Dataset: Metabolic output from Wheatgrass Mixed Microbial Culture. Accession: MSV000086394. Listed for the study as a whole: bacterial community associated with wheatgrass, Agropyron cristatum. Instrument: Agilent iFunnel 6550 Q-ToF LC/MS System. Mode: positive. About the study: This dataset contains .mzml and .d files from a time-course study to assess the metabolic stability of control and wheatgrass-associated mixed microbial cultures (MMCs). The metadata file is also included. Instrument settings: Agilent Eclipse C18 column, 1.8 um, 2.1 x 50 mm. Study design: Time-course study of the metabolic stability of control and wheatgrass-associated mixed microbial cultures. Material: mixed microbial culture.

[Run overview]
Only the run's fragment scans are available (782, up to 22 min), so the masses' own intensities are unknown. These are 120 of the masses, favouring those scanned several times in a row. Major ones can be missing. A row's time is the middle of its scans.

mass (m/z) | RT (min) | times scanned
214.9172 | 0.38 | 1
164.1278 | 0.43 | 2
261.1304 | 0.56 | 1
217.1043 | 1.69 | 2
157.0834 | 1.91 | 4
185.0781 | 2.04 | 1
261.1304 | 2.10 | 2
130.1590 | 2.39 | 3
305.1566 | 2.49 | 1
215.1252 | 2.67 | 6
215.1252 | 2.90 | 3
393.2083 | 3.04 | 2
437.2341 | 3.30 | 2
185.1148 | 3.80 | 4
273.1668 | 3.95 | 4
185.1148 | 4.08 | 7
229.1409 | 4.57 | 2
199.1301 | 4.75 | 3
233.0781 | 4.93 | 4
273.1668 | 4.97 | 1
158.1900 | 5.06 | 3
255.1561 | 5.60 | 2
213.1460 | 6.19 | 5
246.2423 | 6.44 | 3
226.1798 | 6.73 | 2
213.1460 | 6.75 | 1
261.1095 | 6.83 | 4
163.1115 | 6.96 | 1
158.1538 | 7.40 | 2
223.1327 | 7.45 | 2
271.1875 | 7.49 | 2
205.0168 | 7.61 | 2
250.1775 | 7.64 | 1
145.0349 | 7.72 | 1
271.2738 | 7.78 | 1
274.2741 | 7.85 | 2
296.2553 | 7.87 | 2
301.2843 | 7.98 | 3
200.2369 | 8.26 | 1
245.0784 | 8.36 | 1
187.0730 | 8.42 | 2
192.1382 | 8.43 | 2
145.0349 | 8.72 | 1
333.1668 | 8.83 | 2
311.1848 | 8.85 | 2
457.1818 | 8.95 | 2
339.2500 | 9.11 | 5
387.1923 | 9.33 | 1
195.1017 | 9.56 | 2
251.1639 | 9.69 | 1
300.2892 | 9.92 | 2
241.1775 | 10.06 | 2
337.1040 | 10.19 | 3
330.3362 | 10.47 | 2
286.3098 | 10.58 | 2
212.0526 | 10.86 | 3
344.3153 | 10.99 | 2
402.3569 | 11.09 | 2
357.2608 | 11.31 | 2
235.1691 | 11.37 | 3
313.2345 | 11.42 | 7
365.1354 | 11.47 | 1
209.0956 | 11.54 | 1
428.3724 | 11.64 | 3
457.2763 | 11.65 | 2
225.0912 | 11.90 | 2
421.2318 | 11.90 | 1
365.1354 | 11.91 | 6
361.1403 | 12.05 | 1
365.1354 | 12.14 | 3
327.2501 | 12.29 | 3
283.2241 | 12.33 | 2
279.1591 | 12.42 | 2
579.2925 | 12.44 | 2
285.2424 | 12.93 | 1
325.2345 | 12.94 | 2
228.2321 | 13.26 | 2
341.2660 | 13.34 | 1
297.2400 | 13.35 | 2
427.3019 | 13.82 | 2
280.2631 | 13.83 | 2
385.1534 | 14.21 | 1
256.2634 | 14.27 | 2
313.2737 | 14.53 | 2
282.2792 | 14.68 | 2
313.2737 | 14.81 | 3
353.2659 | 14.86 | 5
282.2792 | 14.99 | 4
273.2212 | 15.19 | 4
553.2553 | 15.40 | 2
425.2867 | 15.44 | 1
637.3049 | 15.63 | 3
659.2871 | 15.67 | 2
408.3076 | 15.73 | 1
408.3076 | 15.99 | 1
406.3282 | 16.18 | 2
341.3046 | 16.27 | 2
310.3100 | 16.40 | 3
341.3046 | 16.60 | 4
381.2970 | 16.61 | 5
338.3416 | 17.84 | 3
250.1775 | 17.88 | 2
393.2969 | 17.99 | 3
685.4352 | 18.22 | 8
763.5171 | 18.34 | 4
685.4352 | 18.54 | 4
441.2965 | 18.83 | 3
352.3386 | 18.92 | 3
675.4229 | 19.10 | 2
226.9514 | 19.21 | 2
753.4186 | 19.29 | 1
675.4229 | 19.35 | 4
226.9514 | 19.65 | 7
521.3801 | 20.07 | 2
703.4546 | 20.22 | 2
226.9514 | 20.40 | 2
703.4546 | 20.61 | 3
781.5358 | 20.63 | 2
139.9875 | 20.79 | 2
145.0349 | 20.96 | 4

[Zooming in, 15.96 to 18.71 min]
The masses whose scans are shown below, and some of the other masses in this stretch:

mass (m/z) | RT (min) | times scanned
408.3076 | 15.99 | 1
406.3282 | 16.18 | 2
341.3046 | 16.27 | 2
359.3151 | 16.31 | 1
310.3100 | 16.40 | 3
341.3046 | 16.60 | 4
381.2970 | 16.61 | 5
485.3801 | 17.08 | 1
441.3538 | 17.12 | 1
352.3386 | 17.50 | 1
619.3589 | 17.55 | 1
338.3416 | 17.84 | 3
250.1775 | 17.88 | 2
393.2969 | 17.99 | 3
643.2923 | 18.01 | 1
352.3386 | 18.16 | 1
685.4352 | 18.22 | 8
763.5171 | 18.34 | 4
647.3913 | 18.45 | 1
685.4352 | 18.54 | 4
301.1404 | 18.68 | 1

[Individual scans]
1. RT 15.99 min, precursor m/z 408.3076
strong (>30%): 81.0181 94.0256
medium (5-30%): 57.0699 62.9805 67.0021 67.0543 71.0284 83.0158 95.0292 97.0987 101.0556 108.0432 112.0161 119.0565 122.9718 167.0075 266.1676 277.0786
Fragments with one fitting formula: 67.0543 C5H7+, 57.0699 C4H9+.

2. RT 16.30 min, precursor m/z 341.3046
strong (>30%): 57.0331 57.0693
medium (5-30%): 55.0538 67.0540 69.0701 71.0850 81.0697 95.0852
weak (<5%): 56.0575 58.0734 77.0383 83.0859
A weak lead: MG 18:0, C21H42O4, [M+H-H2O]+. (p = 0.57).
Peak formulas, by exact mass: 55.0538 C4H7+; 57.0331 C3H5O+; 57.0693 C4H9+; 67.0540 C5H7+; 69.0701 C5H9+; 71.0850 C5H11+; 81.0697 C6H9+; 95.0852 C7H11+

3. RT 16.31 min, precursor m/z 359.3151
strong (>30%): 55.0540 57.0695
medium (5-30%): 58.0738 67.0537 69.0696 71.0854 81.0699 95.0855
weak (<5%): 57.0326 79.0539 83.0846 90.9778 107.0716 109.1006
Comes out with scan 2, and together they fit one molecule, C21H42O4, as [M+H-H2O]+ there and [M+H]+ here. [M+H]+ of C21H42O4. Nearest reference: MG 18:0; the fit is partial.
Peak formulas, by exact mass: 55.0540 C4H7+; 57.0326 C3H5O+; 57.0695 C4H9+; 67.0537 C5H7+; 69.0696 C5H9+; 71.0854 C5H11+; 79.0539 C6H7+; 81.0699 C6H9+; 83.0846 C6H11+; 95.0855 C7H11+; 109.1006 C8H13+

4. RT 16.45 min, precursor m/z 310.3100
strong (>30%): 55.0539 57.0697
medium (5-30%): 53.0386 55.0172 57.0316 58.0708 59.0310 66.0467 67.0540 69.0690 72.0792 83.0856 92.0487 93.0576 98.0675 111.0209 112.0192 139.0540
Composition C20H40NO+; not identified further. (p = 0.98).
Peak formulas, by exact mass: 53.0386 C4H5+; 55.0172 C3H3O+; 55.0539 C4H7+; 57.0697 C4H9+; 67.0540 C5H7+; 69.0690 C5H9+; 83.0856 C6H11+

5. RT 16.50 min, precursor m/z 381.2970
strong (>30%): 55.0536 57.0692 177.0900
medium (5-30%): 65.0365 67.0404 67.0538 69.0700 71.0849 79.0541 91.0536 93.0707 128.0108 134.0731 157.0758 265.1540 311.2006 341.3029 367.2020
Ion formula probably C21H42NaO4+. The call may need more than this one scan. (p = 0.57).
Peak formulas, by exact mass: 55.0536 C4H7+; 57.0692 C4H9+; 67.0538 C5H7+; 69.0700 C5H9+; 71.0849 C5H11+; 79.0541 C6H7+; 91.0536 C7H7+; 93.0707 C7H9+; 341.3029 C21H41O3+ (HNaO lost)

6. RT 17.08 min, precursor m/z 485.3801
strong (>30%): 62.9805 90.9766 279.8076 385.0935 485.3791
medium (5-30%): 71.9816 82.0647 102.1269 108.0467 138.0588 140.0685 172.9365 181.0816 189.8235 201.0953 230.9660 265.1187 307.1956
Fragments with one fitting formula: 102.1269 C6H16N+, 82.0647 C5H8N+.

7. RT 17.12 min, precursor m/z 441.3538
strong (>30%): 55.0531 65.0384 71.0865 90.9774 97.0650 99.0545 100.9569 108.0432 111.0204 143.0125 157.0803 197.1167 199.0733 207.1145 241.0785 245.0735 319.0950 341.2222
Fragments with one fitting formula: 99.0545 C4H7N2O+, 97.0650 C6H9O+, 65.0384 C5H5+.

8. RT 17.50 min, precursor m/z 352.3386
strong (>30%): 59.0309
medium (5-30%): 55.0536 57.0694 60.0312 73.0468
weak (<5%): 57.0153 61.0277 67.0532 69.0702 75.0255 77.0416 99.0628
Fragments with one fitting formula: 57.0694 C4H9+, 55.0536 C4H7+.

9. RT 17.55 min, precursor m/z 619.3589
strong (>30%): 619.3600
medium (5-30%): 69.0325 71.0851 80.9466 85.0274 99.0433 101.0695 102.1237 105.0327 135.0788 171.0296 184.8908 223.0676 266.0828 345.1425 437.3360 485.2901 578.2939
Fragments with one fitting formula: 71.0851 C5H11+.

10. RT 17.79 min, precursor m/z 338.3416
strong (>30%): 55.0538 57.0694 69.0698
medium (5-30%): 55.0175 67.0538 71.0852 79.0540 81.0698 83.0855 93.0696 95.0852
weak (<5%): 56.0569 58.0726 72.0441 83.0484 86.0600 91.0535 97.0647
Composition C22H44NO+; not identified further. (p = 1.00). Likely class: Fatty Acyls.
Peak formulas, by exact mass: 55.0175 C3H3O+; 55.0538 C4H7+; 57.0694 C4H9+; 67.0538 C5H7+; 69.0698 C5H9+; 71.0852 C5H11+; 72.0441 C3H6NO+; 79.0540 C6H7+; 81.0698 C6H9+; 83.0855 C6H11+; 91.0535 C7H7+; 93.0696 C7H9+; 95.0852 C7H11+

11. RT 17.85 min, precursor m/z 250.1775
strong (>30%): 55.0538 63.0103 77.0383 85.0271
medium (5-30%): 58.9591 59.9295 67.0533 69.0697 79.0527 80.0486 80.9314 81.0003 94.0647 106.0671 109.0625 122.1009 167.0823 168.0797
Fragments with one fitting formula: 80.0486 C5H6N+, 69.0697 C5H9+, 55.0538 C4H7+.

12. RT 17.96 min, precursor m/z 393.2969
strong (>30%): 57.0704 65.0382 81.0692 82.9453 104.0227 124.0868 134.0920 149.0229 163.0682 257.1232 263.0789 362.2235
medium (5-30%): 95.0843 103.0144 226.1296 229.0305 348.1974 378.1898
Ion formula probably C22H42NaO4+. The call may need more than this one scan.

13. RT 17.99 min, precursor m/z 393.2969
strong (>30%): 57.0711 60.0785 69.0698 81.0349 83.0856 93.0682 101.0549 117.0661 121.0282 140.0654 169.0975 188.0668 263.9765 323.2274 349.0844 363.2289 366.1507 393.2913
Fragments with one fitting formula: 83.0856 C6H11+, 69.0698 C5H9+.

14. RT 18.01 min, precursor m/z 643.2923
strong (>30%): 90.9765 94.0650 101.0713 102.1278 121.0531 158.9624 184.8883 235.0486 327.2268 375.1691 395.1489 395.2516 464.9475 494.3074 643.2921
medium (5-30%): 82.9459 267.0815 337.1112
Fragments with one fitting formula: 102.1278 C6H16N+, 101.0713 C4H9N2O+, 94.0650 C6H8N+.

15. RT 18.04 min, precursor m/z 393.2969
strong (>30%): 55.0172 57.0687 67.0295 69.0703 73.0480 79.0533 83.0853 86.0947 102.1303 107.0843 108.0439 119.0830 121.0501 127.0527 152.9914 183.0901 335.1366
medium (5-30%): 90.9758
Fragments with one fitting formula: 83.0853 C6H11+, 69.0703 C5H9+, 67.0295 C3H3N2+, 55.0172 C3H3O+.

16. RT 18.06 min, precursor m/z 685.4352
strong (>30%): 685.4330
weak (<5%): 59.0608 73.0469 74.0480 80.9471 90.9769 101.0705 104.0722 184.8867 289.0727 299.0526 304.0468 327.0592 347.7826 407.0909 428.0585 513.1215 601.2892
Fragments with one fitting formula: 101.0705 C4H9N2O+, 59.0608 C2H7N2+.

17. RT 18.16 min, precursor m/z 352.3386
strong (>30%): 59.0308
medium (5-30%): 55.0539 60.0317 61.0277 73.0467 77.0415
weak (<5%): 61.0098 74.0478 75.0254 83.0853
Fragments with one fitting formula: 61.0277 C2H5O2+, 55.0539 C4H7+.

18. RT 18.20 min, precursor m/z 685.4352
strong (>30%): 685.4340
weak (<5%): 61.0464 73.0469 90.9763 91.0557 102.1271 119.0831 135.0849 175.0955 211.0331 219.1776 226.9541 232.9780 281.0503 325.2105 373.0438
Ion formula probably C42H63NaO4P+. This ion alone may not settle the call.

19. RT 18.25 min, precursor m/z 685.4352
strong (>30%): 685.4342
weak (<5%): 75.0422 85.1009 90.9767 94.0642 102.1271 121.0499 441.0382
Ion formula probably C42H63NaO4P+. This ion alone may not settle the call.

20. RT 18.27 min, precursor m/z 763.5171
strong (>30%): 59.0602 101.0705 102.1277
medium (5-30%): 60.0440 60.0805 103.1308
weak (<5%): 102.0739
Fragments with one fitting formula: 102.1277 C6H16N+, 101.0705 C4H9N2O+, 60.0805 C3H10N+, 60.0440 C2H6NO+, 59.0602 C2H7N2+.

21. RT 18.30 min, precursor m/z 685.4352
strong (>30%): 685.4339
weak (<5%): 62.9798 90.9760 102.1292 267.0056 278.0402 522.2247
Composition C42H63NaO4P+; not identified further. This ion alone may not settle the call.

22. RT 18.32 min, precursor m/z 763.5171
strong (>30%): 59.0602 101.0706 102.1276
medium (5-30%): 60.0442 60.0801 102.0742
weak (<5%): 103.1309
Fragments with one fitting formula: 102.1276 C6H16N+, 101.0706 C4H9N2O+, 60.0801 C3H10N+, 60.0442 C2H6NO+, 59.0602 C2H7N2+.

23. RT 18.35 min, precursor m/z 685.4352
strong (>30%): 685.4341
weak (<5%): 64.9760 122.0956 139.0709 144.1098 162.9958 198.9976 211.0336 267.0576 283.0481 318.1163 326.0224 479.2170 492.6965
Composition C42H63NaO4P+; not identified further. This ion alone may not settle the call.

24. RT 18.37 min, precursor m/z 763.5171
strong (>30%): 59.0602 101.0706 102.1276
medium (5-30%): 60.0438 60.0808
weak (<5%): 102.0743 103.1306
Fragments with one fitting formula: 102.1276 C6H16N+, 101.0706 C4H9N2O+, 60.0808 C3H10N+, 60.0438 C2H6NO+, 59.0602 C2H7N2+.

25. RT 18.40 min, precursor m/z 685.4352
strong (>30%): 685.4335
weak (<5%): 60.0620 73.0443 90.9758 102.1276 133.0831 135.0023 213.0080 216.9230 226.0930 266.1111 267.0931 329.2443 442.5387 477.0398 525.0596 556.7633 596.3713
Composition C42H63NaO4P+; not identified further. This ion alone may not settle the call.

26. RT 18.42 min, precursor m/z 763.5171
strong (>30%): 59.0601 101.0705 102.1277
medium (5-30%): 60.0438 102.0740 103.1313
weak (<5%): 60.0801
Fragments with one fitting formula: 102.1277 C6H16N+, 101.0705 C4H9N2O+, 60.0438 C2H6NO+, 59.0601 C2H7N2+.

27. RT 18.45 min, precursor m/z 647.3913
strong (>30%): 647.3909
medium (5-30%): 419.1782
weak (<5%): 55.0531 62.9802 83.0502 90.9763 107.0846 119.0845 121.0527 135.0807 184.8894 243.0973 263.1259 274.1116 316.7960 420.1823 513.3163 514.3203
Ion formula probably C38H56NaO7+.

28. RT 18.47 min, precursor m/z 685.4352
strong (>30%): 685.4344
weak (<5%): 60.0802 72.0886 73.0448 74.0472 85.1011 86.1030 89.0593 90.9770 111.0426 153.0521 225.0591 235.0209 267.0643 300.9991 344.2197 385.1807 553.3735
Ion formula probably C42H63NaO4P+. This ion alone may not settle the call.

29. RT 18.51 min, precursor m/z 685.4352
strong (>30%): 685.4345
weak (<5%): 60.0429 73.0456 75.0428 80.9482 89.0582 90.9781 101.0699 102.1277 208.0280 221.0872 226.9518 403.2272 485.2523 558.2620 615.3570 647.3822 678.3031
Ion formula probably C42H63NaO4P+. This ion alone may not settle the call.

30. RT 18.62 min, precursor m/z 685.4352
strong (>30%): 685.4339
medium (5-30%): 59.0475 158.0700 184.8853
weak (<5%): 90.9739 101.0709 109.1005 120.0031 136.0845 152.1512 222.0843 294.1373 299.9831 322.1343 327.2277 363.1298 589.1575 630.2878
Fragments with one fitting formula: 109.1005 C8H13+, 101.0709 C4H9N2O+.

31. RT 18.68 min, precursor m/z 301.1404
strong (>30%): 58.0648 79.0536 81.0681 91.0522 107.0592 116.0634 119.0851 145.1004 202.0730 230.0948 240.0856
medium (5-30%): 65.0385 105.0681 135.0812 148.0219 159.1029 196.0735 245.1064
Ion formula probably C16H22NaO4+. (p = 0.88).
Peak formulas, by exact mass: 65.0385 C5H5+; 79.0536 C6H7+; 119.0851 C9H11+; 135.0812 C9H11O+; 145.1004 C11H13+; 196.0735 C10H12O4+•

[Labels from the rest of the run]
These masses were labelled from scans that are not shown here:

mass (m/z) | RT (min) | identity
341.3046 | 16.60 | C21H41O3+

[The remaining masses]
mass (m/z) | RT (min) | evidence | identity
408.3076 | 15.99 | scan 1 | not assigned
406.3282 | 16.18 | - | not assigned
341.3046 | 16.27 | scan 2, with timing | probably [M+H-H2O]+ of the molecule that gives 359.3151 (tentatively MG 18:0 or an isomer)
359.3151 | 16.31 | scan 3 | tentatively MG 18:0 or an isomer, C21H42O4 [M+H]+
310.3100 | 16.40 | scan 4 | C20H40NO+
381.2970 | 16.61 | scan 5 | tentatively C21H42NaO4+
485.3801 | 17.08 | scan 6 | not assigned
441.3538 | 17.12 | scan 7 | not assigned
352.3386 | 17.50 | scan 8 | not assigned
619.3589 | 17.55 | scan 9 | not assigned
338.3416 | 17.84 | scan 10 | C22H44NO+
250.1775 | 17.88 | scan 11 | not assigned
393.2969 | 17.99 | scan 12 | tentatively C22H42NaO4+
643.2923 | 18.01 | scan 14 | not assigned
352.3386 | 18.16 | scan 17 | not assigned
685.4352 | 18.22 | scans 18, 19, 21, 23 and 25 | tentatively C42H63NaO4P+
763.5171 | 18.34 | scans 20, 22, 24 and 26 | not assigned
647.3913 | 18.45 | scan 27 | tentatively C38H56NaO7+
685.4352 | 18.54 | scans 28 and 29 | tentatively C42H63NaO4P+
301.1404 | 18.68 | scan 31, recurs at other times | tentatively C16H22NaO4+ (perhaps background, or a peak's tail)

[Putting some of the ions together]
- At 16.31 min, 2 masses probably come from one molecule, tentatively MG 18:0 or an isomer (C21H42O4): 359.3151 [M+H]+ and 341.3046 [M+H-H2O]+.